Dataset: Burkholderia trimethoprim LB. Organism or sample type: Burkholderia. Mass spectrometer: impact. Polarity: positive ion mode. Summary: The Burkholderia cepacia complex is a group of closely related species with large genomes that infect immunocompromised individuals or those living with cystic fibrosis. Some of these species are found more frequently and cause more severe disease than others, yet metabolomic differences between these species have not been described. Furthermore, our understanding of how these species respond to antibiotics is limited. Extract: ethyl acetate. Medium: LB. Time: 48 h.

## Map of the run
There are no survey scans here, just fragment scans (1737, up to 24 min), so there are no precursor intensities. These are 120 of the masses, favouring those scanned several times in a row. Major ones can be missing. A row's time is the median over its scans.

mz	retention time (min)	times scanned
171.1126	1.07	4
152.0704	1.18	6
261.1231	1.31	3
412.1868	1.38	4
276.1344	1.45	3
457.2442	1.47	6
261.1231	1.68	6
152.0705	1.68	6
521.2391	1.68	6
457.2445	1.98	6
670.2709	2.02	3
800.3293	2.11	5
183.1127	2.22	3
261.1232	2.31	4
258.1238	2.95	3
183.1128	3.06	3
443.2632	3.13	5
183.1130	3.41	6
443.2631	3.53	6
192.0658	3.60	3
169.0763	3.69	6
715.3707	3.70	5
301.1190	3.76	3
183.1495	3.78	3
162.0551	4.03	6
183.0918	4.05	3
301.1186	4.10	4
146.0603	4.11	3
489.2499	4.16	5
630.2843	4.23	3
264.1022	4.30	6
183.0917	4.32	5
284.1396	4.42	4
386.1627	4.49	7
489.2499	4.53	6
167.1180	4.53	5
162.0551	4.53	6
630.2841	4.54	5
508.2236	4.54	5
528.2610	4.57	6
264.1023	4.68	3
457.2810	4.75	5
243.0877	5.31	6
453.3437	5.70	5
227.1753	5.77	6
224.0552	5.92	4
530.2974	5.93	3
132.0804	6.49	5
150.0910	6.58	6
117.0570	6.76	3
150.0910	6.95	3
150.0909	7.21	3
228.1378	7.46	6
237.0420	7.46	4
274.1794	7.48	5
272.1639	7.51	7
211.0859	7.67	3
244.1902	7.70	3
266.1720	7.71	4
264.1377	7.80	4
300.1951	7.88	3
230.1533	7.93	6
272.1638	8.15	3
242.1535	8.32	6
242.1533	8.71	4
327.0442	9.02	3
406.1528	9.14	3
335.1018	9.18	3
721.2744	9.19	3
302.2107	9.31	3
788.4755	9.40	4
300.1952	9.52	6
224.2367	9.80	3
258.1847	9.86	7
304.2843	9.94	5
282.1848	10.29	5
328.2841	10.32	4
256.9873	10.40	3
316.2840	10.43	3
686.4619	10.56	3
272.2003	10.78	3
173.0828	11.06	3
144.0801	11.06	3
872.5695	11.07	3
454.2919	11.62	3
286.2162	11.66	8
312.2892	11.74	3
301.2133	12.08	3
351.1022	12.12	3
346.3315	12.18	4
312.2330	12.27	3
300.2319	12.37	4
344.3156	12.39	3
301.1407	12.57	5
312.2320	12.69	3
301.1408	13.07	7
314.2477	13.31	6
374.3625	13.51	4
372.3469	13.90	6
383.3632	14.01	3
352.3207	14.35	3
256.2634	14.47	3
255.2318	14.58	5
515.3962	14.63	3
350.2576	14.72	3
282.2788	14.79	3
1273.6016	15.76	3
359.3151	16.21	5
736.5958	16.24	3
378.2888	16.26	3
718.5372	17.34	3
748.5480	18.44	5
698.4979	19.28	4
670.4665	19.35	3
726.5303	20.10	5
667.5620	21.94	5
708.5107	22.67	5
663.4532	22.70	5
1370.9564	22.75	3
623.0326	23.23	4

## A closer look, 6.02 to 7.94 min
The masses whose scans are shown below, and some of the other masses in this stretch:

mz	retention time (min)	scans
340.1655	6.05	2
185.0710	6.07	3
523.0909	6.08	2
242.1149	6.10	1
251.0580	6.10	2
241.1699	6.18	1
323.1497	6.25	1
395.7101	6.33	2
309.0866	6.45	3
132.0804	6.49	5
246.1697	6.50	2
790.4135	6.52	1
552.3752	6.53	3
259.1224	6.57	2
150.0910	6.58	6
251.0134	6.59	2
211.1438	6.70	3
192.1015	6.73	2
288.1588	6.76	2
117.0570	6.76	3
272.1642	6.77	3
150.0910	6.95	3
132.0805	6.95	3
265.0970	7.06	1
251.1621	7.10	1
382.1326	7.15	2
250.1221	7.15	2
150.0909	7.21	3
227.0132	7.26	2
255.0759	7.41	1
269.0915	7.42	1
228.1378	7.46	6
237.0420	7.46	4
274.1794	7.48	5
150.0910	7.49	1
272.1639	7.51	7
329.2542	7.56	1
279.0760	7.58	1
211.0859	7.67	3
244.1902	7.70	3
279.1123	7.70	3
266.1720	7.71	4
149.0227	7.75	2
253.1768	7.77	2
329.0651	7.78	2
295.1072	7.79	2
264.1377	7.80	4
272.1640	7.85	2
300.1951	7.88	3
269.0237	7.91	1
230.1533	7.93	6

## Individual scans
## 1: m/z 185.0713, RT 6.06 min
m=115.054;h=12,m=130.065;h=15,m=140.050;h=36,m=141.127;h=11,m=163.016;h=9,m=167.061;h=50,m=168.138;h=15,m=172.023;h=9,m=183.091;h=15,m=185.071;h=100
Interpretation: Tentative composition C11H9N2O+. The call may need more than this one scan.
Fragment ions:
  115.054 = C9H7+ (C2H2N2O lost)
  130.065 = C9H8N+ (C2HNO lost)
  140.050 = C10H6N+ (CH3NO lost)
  167.061 = C11H7N2+ (H2O lost)
  185.071 = C11H9N2O+ precursor

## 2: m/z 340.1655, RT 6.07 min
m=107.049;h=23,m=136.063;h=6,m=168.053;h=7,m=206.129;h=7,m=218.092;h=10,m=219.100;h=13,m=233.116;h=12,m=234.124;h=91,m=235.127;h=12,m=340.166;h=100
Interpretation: C19H22N3O3+; most likely C19H21N3O3 as [M+H]+. No structure assigned.
Fragment ions:
  107.049 = C7H7O+
  206.129 = C11H16N3O+
  218.092 = C11H12N3O2+
  219.100 = C11H13N3O2+•
  234.124 = C12H16N3O2+
  340.166 = C19H22N3O3+ precursor

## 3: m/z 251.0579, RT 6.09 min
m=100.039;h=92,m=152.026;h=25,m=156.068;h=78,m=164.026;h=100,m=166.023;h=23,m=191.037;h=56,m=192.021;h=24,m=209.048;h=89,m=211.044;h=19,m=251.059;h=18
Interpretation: C12H12ClN2O2+; most likely C12H11ClN2O2 as [M+H]+. No structure assigned. Class: Indoles and derivatives.
Fragment ions:
  100.039 = C4H6NO2+
  152.026 = C8H7ClN+ (C4H5NO2 lost)
  156.068 = C10H8N2+•
  164.026 = C9H7ClN+ (C3H5NO2 lost)
  191.037 = C10H8ClN2+ (C2H4O2 lost)
  192.021 = C10H7ClNO+ (C2H5NO lost)
  209.048 = C10H10ClN2O+ (C2H2O lost)
  251.059 = C12H12ClN2O2+ precursor

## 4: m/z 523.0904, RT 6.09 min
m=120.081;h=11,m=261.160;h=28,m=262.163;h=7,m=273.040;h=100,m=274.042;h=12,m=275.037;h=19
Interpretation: Elutes with scan 3, and the two masses fit one molecule, C12H11ClN2O2, as [M+H]+ there and [2M+Na]+ here. So this ion is probably C24H22Cl2N4NaO4+.
Fragment ions:
  120.081 = C8H10N+

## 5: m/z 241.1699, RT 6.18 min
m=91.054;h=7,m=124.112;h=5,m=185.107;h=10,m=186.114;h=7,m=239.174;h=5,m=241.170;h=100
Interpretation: The ion is C16H21N2+.
Fragment ions:
  91.054 = C7H7+
  124.112 = C8H14N+
  185.107 = C12H13N2+ (C4H8 lost)
  241.170 = C16H21N2+ precursor

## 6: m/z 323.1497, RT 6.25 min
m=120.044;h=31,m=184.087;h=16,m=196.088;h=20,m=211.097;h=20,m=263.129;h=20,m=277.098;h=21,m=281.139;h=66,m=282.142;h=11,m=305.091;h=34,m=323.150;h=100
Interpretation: Losses from the precursor: C2H2O to 281.139, C2H4O2 to 263.129. No confident formula. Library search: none.

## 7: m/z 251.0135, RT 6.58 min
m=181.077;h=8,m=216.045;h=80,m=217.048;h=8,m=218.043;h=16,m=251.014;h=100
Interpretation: C12H9Cl2N2+; most likely C12H8Cl2N2 as [M+H]+. No structure assigned.
Fragment ions:
  216.045 = C12H9ClN2+•
  251.014 = C12H9Cl2N2+ precursor

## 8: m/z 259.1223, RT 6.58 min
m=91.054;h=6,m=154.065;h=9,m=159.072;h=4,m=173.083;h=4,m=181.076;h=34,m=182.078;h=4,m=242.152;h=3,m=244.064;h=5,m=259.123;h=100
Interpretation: C18H15N2+; most likely C18H14N2 as [M+H]+. No structure assigned.
Structure candidates for C18H14N2 [M+H]+, most likely first:
  0.16 1-benzyl-9H-pyrido[3,4-b]indole, c1ccc(Cc2nccc3c2[nH]c2ccccc23)cc1
  0.07 Marinoquinoline C, c1ccc(Cc2nc3ccccc3c3cc[nH]c23)cc1
  0.77 something else
Fragment ions:
  91.054 = C7H7+
  154.065 = C11H8N+
  181.076 = C12H9N2+ (C6H6 lost)
  259.123 = C18H15N2+ precursor

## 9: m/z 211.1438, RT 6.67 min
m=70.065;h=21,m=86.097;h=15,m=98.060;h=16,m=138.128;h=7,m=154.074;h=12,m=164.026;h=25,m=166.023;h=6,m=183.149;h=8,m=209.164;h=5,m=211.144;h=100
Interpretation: The ion is C11H19N2O2+. Class: Carboxylic acids and derivatives.
Fragment ions:
  70.065 = C4H8N+
  86.097 = C5H12N+
  98.060 = C5H8NO+
  138.128 = C9H16N+ (C2H3NO2 lost)
  154.074 = C7H10N2O2+•
  183.149 = C10H19N2O+ (CO lost)
  211.144 = C11H19N2O2+ precursor

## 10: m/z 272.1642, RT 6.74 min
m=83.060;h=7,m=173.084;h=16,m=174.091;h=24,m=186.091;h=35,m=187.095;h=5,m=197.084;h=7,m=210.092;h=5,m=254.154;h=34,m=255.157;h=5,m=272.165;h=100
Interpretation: C17H22NO2+; most likely C17H21NO2 as [M+H]+. No structure assigned.
Fragment ions:
  173.084 = C11H11NO+•
  174.091 = C11H12NO+ (C6H10O lost)
  186.091 = C12H12NO+ (C5H10O lost)
  197.084 = C13H11NO+•
  210.092 = C14H12NO+
  254.154 = C17H20NO+ (H2O lost)
  272.165 = C17H22NO2+ precursor

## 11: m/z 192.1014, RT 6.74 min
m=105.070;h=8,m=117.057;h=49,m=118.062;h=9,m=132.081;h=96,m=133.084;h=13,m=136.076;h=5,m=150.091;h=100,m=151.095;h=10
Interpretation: The ion is C11H14NO2+.
Fragment ions:
  105.070 = C8H9+ (C3H5NO2 lost)
  117.057 = C8H7N+•
  132.081 = C9H10N+ (C2H4O2 lost)
  136.076 = C8H10NO+ (C3H4O lost)
  150.091 = C9H12NO+ (C2H2O lost)

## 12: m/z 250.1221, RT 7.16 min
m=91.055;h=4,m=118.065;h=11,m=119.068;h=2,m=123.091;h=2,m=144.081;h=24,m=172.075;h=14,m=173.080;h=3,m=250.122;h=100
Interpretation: C17H16NO+; most likely C17H15NO as [M+H]+. No structure assigned.
Fragment ions:
  91.055 = C7H7+
  118.065 = C8H8N+
  144.081 = C10H10N+
  172.075 = C11H10NO+ (C6H6 lost)
  250.122 = C17H16NO+ precursor

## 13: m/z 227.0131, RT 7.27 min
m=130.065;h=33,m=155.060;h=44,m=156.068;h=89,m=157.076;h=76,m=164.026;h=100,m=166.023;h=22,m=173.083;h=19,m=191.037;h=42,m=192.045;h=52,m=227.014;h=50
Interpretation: C10H9Cl2N2+; most likely C10H8Cl2N2 as [M+H]+. No structure assigned.
Structure candidates for C10H8Cl2N2 [M+H]+, most likely first:
  0.61 aminopyrrolnitrin, Nc1c(Cl)cccc1-c1c[nH]cc1Cl
  0.39 something else
Fragment ions:
  130.065 = C9H8N+ (CHCl2N lost)
  157.076 = C10H9N2+ (Cl2 lost)
  164.026 = C9H7ClN+ (CH2ClN lost)
  191.037 = C10H8ClN2+ (HCl lost)
  192.045 = C10H9ClN2+•
  227.014 = C10H9Cl2N2+ precursor

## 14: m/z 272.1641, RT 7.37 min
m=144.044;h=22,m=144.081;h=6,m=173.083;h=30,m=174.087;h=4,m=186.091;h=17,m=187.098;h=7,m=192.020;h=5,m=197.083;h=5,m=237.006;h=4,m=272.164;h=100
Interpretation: C17H22NO2+; most likely C17H21NO2 as [M+H]+. No structure assigned. Class: Quinolines and derivatives.
Fragment ions:
  144.044 = C9H6NO+
  144.081 = C10H10N+
  173.083 = C11H11NO+•
  186.091 = C12H12NO+ (C5H10O lost)
  187.098 = C12H13NO+•
  197.083 = C13H11NO+•
  272.164 = C17H22NO2+ precursor

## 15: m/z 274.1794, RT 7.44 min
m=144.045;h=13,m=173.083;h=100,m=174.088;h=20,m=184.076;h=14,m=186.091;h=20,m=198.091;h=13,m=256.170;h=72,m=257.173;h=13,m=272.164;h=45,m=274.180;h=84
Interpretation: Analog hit: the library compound | CCCCCCCCCc1c(C)c(O)c2ccccc2[n+]1[O-] | [M+H]+ | delta -28.0313 | -C2H4. That gives C17H23NO2 ([M+H]+). Treat the relationship as a lead only.
Fragment ions:
  144.045 = C9H6NO+
  173.083 = C11H11NO+•
  186.091 = C12H12NO+ (C5H12O lost)
  256.170 = C17H22NO+ (H2O lost)
  274.180 = C17H24NO2+ precursor

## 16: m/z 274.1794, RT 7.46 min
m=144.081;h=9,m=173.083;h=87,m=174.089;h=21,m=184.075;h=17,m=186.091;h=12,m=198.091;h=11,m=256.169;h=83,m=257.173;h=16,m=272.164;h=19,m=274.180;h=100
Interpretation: C17H24NO2+; most likely C17H23NO2 as [M+H]+. No structure assigned. Class: Quinolines and derivatives.
Structure candidates for C17H23NO2 [M+H]+, most likely first:
  0.10 Cc1c(CCCCCCCO)[nH]c2ccccc2c1=O (in silico)
  0.03 Cc1c(CCCCCC(C)O)[nH]c2ccccc2c1=O (in silico)
  0.87 something else
Fragment ions:
  144.081 = C10H10N+
  173.083 = C11H11NO+•
  186.091 = C12H12NO+ (C5H12O lost)
  256.169 = C17H22NO+ (H2O lost)
  274.180 = C17H24NO2+ precursor

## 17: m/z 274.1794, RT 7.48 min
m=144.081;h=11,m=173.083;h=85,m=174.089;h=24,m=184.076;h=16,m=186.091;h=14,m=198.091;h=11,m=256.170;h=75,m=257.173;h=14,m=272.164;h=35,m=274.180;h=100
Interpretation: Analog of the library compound (CCCCCCCCCc1c(C)c(O)c2ccccc2[n+]1[O-]); mass difference -28.0313, -C2H4. Ion C17H24NO2+, neutral C17H23NO2. Treat the relationship as a lead only.
Fragment ions:
  144.081 = C10H10N+
  173.083 = C11H11NO+•
  186.091 = C12H12NO+ (C5H12O lost)
  256.170 = C17H22NO+ (H2O lost)
  274.180 = C17H24NO2+ precursor

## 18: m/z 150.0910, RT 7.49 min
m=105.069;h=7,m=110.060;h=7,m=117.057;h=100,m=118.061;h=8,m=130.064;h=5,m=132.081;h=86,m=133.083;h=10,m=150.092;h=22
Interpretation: C9H12NO+; most likely C9H11NO as [M+H]+. No structure assigned.
Structure candidates for C9H11NO [M+H]+, most likely first:
  0.37 Cathinone, CC(N)C(=O)c1ccccc1
  0.05 2-amino-1-(4-methylphenyl)ethanone, Cc1ccc(C(=O)CN)cc1
  0.04 2-(methylamino)-1-phenylethanone, CNCC(=O)c1ccccc1
  0.54 something else
Fragment ions:
  105.069 = C8H9+ (CH3NO lost)
  110.060 = C6H8NO+ (C3H4 lost)
  117.057 = C8H7N+•
  132.081 = C9H10N+ (H2O lost)
  150.092 = C9H12NO+ precursor

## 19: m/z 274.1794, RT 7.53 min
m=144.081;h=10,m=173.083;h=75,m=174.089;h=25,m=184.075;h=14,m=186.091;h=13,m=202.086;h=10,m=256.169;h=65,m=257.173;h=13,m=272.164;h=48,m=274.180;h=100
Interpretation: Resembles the [M+H]+ spectrum of a known compound (CCCCCCCCCc1c(C)c(O)c2ccccc2[n+]1[O-], m/z 302.2115); the precursor differs by -C2H4. Formula C17H23NO2, [M+H]+. The link is tentative.
Fragment ions:
  144.081 = C10H10N+
  173.083 = C11H11NO+•
  186.091 = C12H12NO+ (C5H12O lost)
  202.086 = C12H12NO2+ (C5H12 lost)
  256.169 = C17H22NO+ (H2O lost)
  274.180 = C17H24NO2+ precursor

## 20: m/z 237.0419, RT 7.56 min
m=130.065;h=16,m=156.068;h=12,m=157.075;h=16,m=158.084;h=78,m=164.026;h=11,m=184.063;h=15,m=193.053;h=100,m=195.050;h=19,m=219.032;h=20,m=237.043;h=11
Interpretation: The ion is C11H10ClN2O2+.
Fragment ions:
  130.065 = C9H8N+
  156.068 = C10H8N2+•
  157.075 = C10H9N2+ (CHClO2 lost)
  158.084 = C10H10N2+•
  164.026 = C9H7ClN+ (C2H3NO2 lost)
  184.063 = C11H8N2O+•
  193.053 = C10H10ClN2+ (CO2 lost)
  219.032 = C11H8ClN2O+ (H2O lost)
  237.043 = C11H10ClN2O2+ precursor

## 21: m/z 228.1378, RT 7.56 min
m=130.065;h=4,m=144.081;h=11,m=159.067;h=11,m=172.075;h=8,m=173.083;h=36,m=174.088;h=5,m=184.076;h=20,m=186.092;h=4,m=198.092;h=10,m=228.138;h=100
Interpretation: Level 4: C15H17NO | [M+H]+.
Fragment ions:
  130.065 = C9H8N+ (C6H10O lost)
  144.081 = C10H10N+ (C5H8O lost)
  159.067 = C10H9NO+•
  172.075 = C11H10NO+ (C4H8 lost)
  173.083 = C11H11NO+•
  184.076 = C12H10NO+ (C3H8 lost)
  186.092 = C12H12NO+ (C3H6 lost)
  198.092 = C13H12NO+ (C2H6 lost)
  228.138 = C15H18NO+ precursor

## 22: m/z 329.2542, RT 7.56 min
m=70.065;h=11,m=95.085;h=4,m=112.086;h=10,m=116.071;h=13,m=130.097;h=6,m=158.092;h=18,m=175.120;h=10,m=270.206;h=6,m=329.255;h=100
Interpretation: C16H33N4O3+; most likely C16H32N4O3 as [M+H]+. No structure assigned.
Fragment ions:
  70.065 = C4H8N+
  95.085 = C7H11+
  112.086 = C5H10N3+
  116.071 = C5H10NO2+
  130.097 = C5H12N3O+
  158.092 = C6H12N3O2+
  175.120 = C6H15N4O2+
  270.206 = C15H28NO3+ (CH5N3 lost)
  329.255 = C16H33N4O3+ precursor

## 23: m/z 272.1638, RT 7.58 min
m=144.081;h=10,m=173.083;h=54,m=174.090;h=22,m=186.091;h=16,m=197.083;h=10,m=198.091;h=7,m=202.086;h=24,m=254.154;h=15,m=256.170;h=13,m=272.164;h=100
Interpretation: C17H22NO2+; most likely C17H21NO2 as [M+H]+. No structure assigned. Class: Quinolines and derivatives.
Structure candidates for C17H21NO2 [M+H]+, most likely first:
  0.11 HMHQ-N-oxide:db, CCCCC=CCc1c(C)c(O)c2ccccc2[n+]1[O-]
  0.03 CCCCC1OC1Cc1[nH]c2ccccc2c(=O)c1C (in silico)
  0.86 something else
Fragment ions:
  144.081 = C10H10N+
  173.083 = C11H11NO+•
  186.091 = C12H12NO+ (C5H10O lost)
  197.083 = C13H11NO+•
  198.091 = C13H12NO+ (C4H10O lost)
  202.086 = C12H12NO2+ (C5H10 lost)
  254.154 = C17H20NO+ (H2O lost)
  272.164 = C17H22NO2+ precursor

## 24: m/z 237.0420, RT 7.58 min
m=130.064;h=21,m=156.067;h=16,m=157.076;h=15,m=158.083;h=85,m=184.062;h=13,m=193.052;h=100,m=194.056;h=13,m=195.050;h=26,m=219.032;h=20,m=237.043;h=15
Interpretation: The ion is C11H10ClN2O2+.
Fragment ions:
  130.064 = C9H8N+
  157.076 = C10H9N2+ (CHClO2 lost)
  158.083 = C10H10N2+•
  184.062 = C11H8N2O+•
  193.052 = C10H10ClN2+ (CO2 lost)
  219.032 = C11H8ClN2O+ (H2O lost)
  237.043 = C11H10ClN2O2+ precursor

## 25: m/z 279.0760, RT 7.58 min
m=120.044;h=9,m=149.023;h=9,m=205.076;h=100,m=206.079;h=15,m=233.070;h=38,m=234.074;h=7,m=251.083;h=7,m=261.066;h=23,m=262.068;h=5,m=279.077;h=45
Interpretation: C16H11N2O3+; most likely C16H10N2O3 as [M+H]+. No structure assigned.
Structure candidates for C16H10N2O3 [M+H]+, most likely first:
  0.34 1-(furan-3-yl)-9H-pyrido[3,4-b]indole-3-carboxylic acid, O=C(O)c1cc2c([nH]c3ccccc32)c(-c2ccoc2)n1
  0.08 Dehydroxymethylflazine, O=C(O)c1cc2c([nH]c3ccccc32)c(-c2ccco2)n1
  0.05 11-oxo-5,10-dihydroindolo[3,2-b]quinoline-9-carboxylic acid, O=C(O)c1cccc2c1[nH]c1c(=O)c3ccccc3[nH]c12
  0.04 O=C(O)c1ccnc2cc(-c3cc4ccccc4o3)[nH]c12
  0.49 something else
Fragment ions:
  120.044 = C7H6NO+
  149.023 = C8H5O3+
  205.076 = C14H9N2+ (C2H2O3 lost)
  233.070 = C15H9N2O+ (CH2O2 lost)
  251.083 = C15H11N2O2+ (CO lost)
  261.066 = C16H9N2O2+ (H2O lost)
  279.077 = C16H11N2O3+ precursor

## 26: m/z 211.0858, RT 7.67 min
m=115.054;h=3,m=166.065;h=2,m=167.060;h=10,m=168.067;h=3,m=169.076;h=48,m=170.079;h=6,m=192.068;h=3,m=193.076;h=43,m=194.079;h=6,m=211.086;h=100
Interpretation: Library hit: 1-acetyl beta carboline; C13H10N2O; [M+H]+; CC(=O)c1nccc2c1[nH]c1ccccc12. Compound class: Alkaloids and derivatives / Harmala alkaloids.
Fragment ions:
  166.065 = C12H8N+ (CH3NO lost)
  167.060 = C11H7N2+ (C2H4O lost)
  169.076 = C11H9N2+ (C2H2O lost)
  193.076 = C13H9N2+ (H2O lost)
  211.086 = C13H11N2O+ precursor

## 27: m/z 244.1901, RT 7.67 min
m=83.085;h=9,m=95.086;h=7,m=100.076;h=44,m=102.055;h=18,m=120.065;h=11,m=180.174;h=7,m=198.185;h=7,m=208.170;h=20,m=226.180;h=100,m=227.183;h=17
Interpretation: C13H26NO3+; most likely C13H25NO3 as [M+H]+. No structure assigned. Class: Fatty Acyls.
Structure candidates for C13H25NO3 [M+H]+, most likely first:
  0.21 13-amino-13-oxotridecanoic acid, NC(=O)CCCCCCCCCCCC(=O)O (in silico)
  0.79 something else
Fragment ions:
  83.085 = C6H11+
  95.086 = C7H11+
  100.076 = C5H10NO+
  102.055 = C4H8NO2+
  120.065 = C4H10NO3+
  180.174 = C12H22N+ (CH2O2 + H2O lost)
  198.185 = C12H24NO+ (CH2O2 lost)
  208.170 = C13H22NO+ (2 H2O lost)
  226.180 = C13H24NO2+ (H2O lost)

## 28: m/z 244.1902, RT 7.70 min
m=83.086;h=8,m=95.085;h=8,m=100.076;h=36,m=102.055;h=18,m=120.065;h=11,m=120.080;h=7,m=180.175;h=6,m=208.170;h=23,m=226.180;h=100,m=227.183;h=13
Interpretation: C13H26NO3+; most likely C13H25NO3 as [M+H]+. No structure assigned. Class: Fatty Acyls.
Structure candidates for C13H25NO3 [M+H]+, most likely first:
  0.21 13-amino-13-oxotridecanoic acid, NC(=O)CCCCCCCCCCCC(=O)O (in silico)
  0.79 something else
Fragment ions:
  83.086 = C6H11+
  95.085 = C7H11+
  100.076 = C5H10NO+
  102.055 = C4H8NO2+
  120.065 = C4H10NO3+
  120.080 = C8H10N+
  180.175 = C12H22N+ (CH2O2 + H2O lost)
  208.170 = C13H22NO+ (2 H2O lost)
  226.180 = C13H24NO2+ (H2O lost)

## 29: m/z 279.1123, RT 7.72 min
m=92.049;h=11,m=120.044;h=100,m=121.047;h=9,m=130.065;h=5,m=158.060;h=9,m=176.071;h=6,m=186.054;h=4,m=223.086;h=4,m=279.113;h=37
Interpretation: C17H15N2O2+; most likely C17H14N2O2 as [M+H]+. No structure assigned.
Fragment ions:
  92.049 = C6H6N+
  120.044 = C7H6NO+
  130.065 = C9H8N+
  158.060 = C10H8NO+
  176.071 = C10H10NO2+
  186.054 = C11H8NO2+ (C6H7N lost)
  223.086 = C14H11N2O+ (C3H4O lost)
  279.113 = C17H15N2O2+ precursor

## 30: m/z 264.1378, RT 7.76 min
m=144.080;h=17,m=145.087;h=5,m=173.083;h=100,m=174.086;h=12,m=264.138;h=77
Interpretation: Tentative composition C18H18NO+.
Structure candidates for C18H17NO [M+H]+, most likely first:
  0.30 3-methyl-2-(2-phenylethyl)-1H-quinolin-4-one, Cc1c(CCc2ccccc2)[nH]c2ccccc2c1=O
  0.70 something else
Fragment ions:
  144.080 = C10H10N+
  173.083 = C11H11NO+•
  264.138 = C18H18NO+ precursor

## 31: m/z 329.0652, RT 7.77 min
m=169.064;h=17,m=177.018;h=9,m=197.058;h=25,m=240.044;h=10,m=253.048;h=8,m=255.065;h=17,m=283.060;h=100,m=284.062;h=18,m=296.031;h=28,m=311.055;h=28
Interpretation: C17H13O7+; most likely C17H12O7 as [M+H]+. No structure assigned.
Fragment ions:
  169.064 = C12H9O+
  177.018 = C9H5O4+
  255.065 = C15H11O4+ (C2H2O3 lost)
  283.060 = C16H11O5+ (CH2O2 lost)
  311.055 = C17H11O6+ (H2O lost)

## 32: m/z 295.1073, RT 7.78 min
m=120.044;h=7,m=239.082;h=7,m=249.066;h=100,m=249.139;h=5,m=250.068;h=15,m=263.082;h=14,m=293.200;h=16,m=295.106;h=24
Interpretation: C17H15N2O3+; most likely C17H14N2O3 as [M+H]+. No structure assigned.
Structure candidates for C17H14N2O3 [M+H]+, most likely first:
  0.13 CCOC(=O)c1ccccc1-n1cnc2ccccc2c1=O (in silico)
  0.87 something else
Fragment ions:
  120.044 = C7H6NO+
  239.082 = C14H11N2O2+ (C3H4O lost)
  249.066 = C15H9N2O2+ (C2H6O lost)
  263.082 = C16H11N2O2+ (CH4O lost)
  295.106 = C17H15N2O3+ precursor

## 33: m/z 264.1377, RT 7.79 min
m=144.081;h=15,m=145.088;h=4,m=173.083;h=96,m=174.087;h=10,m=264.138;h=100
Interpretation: Tentative composition C18H18NO+.
Structure candidates for C18H17NO [M+H]+, most likely first:
  0.30 3-methyl-2-(2-phenylethyl)-1H-quinolin-4-one, Cc1c(CCc2ccccc2)[nH]c2ccccc2c1=O
  0.70 something else
Fragment ions:
  144.081 = C10H10N+
  173.083 = C11H11NO+•
  264.138 = C18H18NO+ precursor

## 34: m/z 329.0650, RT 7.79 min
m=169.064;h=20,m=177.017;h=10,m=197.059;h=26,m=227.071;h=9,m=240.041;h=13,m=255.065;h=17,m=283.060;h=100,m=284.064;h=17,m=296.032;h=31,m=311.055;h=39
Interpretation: C17H13O7+; most likely C17H12O7 as [M+H]+. No structure assigned.
Fragment ions:
  169.064 = C12H9O+
  197.059 = C13H9O2+
  227.071 = C14H11O3+
  240.041 = C14H8O4+•
  255.065 = C15H11O4+ (C2H2O3 lost)
  283.060 = C16H11O5+ (CH2O2 lost)
  311.055 = C17H11O6+ (H2O lost)

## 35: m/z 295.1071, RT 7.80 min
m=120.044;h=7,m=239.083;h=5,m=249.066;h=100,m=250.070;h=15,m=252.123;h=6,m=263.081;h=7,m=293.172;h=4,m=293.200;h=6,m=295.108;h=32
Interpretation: C17H15N2O3+; most likely C17H14N2O3 as [M+H]+. No structure assigned.
Structure candidates for C17H14N2O3 [M+H]+, most likely first:
  0.13 CCOC(=O)c1ccccc1-n1cnc2ccccc2c1=O (in silico)
  0.87 something else
Fragment ions:
  120.044 = C7H6NO+
  249.066 = C15H9N2O2+ (C2H6O lost)
  263.081 = C16H11N2O2+ (CH4O lost)
  295.108 = C17H15N2O3+ precursor

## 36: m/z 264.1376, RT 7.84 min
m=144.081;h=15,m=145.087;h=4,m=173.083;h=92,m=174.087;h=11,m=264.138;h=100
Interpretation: Tentative composition C18H18NO+.
Structure candidates for C18H17NO [M+H]+, most likely first:
  0.30 3-methyl-2-(2-phenylethyl)-1H-quinolin-4-one, Cc1c(CCc2ccccc2)[nH]c2ccccc2c1=O
  0.70 something else
Fragment ions:
  144.081 = C10H10N+
  173.083 = C11H11NO+•
  264.138 = C18H18NO+ precursor

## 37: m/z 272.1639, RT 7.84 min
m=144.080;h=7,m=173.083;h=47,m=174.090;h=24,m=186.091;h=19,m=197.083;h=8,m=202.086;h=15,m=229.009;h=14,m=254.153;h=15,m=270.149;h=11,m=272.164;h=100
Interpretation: C17H22NO2+; most likely C17H21NO2 as [M+H]+. No structure assigned. Class: Quinolines and derivatives.
Structure candidates for C17H21NO2 [M+H]+, most likely first:
  0.11 HMHQ-N-oxide:db, CCCCC=CCc1c(C)c(O)c2ccccc2[n+]1[O-]
  0.03 CCCCC1OC1Cc1[nH]c2ccccc2c(=O)c1C (in silico)
  0.86 something else
Fragment ions:
  144.080 = C10H10N+
  173.083 = C11H11NO+•
  174.090 = C11H12NO+ (C6H10O lost)
  186.091 = C12H12NO+ (C5H10O lost)
  197.083 = C13H11NO+•
  202.086 = C12H12NO2+ (C5H10 lost)
  254.153 = C17H20NO+ (H2O lost)
  272.164 = C17H22NO2+ precursor

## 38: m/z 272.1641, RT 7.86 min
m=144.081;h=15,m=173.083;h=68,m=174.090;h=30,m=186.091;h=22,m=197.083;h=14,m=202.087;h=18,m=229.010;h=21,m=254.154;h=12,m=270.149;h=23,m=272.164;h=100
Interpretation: C17H22NO2+; most likely C17H21NO2 as [M+H]+. No structure assigned. Class: Quinolines and derivatives.
Structure candidates for C17H21NO2 [M+H]+, most likely first:
  0.11 HMHQ-N-oxide:db, CCCCC=CCc1c(C)c(O)c2ccccc2[n+]1[O-]
  0.03 CCCCC1OC1Cc1[nH]c2ccccc2c(=O)c1C (in silico)
  0.86 something else
Fragment ions:
  144.081 = C10H10N+
  173.083 = C11H11NO+•
  186.091 = C12H12NO+ (C5H10O lost)
  197.083 = C13H11NO+•
  202.087 = C12H12NO2+ (C5H10 lost)
  254.154 = C17H20NO+ (H2O lost)
  272.164 = C17H22NO2+ precursor

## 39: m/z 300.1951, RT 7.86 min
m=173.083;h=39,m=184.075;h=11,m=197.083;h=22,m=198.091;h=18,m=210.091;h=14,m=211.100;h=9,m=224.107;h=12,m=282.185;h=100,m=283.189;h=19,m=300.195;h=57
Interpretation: C19H26NO2+; most likely C19H25NO2 as [M+H]+. No structure assigned.
Fragment ions:
  173.083 = C11H11NO+•
  184.075 = C12H10NO+
  197.083 = C13H11NO+•
  198.091 = C13H12NO+
  282.185 = C19H24NO+ (H2O lost)
  300.195 = C19H26NO2+ precursor

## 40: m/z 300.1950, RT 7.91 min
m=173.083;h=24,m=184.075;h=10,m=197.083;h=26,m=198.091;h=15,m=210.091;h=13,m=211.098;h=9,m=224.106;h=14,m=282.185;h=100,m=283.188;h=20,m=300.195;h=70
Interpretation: C19H26NO2+; most likely C19H25NO2 as [M+H]+. No structure assigned. Class: Quinolines and derivatives.
Fragment ions:
  173.083 = C11H11NO+•
  184.075 = C12H10NO+
  197.083 = C13H11NO+•
  198.091 = C13H12NO+
  282.185 = C19H24NO+ (H2O lost)
  300.195 = C19H26NO2+ precursor

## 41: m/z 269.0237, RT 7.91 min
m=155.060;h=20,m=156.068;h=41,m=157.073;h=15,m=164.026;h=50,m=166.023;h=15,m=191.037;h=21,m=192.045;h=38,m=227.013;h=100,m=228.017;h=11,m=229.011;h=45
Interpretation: C12H11Cl2N2O+; most likely C12H10Cl2N2O as [M+H]+. No structure assigned.
Structure candidates for C12H10Cl2N2O [M+H]+, most likely first:
  0.12 CC(=O)Nc1c(Cl)cccc1-c1c[nH]cc1Cl (in silico)
  0.88 something else
Fragment ions:
  155.060 = C10H7N2+
  156.068 = C10H8N2+•
  164.026 = C9H7ClN+
  191.037 = C10H8ClN2+ (C2H3ClO lost)
  192.045 = C10H9ClN2+•
  227.013 = C10H9Cl2N2+ (C2H2O lost)

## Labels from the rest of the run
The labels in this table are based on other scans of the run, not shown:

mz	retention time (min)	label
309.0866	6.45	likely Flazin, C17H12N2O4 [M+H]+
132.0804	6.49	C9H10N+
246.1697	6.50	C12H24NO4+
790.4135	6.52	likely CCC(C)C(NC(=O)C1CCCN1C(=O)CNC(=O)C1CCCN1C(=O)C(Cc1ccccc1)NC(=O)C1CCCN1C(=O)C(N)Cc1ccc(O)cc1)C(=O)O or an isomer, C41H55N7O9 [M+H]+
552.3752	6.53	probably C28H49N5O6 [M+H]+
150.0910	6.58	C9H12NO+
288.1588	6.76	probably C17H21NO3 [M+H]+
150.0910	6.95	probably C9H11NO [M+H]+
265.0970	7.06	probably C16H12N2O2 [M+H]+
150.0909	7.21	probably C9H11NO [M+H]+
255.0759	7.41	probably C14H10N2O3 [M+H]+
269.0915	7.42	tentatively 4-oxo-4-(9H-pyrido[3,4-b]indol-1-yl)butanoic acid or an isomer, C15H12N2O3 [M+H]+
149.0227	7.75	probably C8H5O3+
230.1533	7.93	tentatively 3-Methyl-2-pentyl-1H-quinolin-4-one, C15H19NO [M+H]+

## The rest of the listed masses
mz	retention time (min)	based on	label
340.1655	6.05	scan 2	probably C19H21N3O3 [M+H]+
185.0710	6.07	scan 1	tentatively C11H9N2O+
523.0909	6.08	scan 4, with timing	probably [2M+Na]+ of the molecule that gives 251.0580 (C12H11ClN2O2)
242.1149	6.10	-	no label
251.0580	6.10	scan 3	probably C12H11ClN2O2 [M+H]+
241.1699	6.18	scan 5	C16H21N2+
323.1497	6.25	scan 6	no label
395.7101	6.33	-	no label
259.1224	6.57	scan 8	probably C18H14N2 [M+H]+
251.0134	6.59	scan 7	probably C12H8Cl2N2 [M+H]+
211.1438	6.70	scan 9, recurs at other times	C11H19N2O2+ (perhaps background, or a peak's tail)
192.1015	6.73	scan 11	C11H14NO2+
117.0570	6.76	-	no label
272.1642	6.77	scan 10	probably C17H21NO2 [M+H]+
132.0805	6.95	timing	probably [M+H-H2O]+ of the molecule that gives 150.0910 (C9H11NO)
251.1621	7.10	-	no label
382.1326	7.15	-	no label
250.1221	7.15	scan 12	probably C17H15NO [M+H]+
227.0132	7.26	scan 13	probably C10H8Cl2N2 [M+H]+
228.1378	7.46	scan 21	probably C15H17NO [M+H]+
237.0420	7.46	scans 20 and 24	C11H10ClN2O2+
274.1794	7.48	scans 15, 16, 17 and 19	probably C17H23NO2 [M+H]+
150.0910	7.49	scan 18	probably C9H11NO [M+H]+
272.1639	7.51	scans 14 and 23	probably C17H21NO2 [M+H]+
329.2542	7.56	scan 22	probably C16H32N4O3 [M+H]+
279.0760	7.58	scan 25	probably C16H10N2O3 [M+H]+
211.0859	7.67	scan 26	putatively 1-acetyl beta carboline, C13H10N2O [M+H]+
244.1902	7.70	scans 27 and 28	probably C13H25NO3 [M+H]+
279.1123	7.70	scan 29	probably C17H14N2O2 [M+H]+
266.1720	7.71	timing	probably [M+Na]+ of the molecule that gives 244.1902 (C13H25NO3)
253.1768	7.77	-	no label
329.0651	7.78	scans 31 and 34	probably C17H12O7 [M+H]+
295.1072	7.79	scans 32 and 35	probably C17H14N2O3 [M+H]+
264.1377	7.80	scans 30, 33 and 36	tentatively C18H18NO+
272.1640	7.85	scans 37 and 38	probably C17H21NO2 [M+H]+
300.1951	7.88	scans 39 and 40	probably C19H25NO2 [M+H]+
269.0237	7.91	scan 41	probably C12H10Cl2N2O [M+H]+

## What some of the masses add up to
- At 6.10 min, 2 masses probably come from one molecule, C12H11ClN2O2: 251.0580 [M+H]+ and 523.0909 [2M+Na]+.
- At 6.95 min, 2 masses probably come from one molecule, C9H11NO: 150.0910 [M+H]+ and 132.0805 [M+H-H2O]+.
- At 7.70 min, 2 masses probably come from one molecule, C13H25NO3: 244.1902 [M+H]+ and 266.1720 [M+Na]+.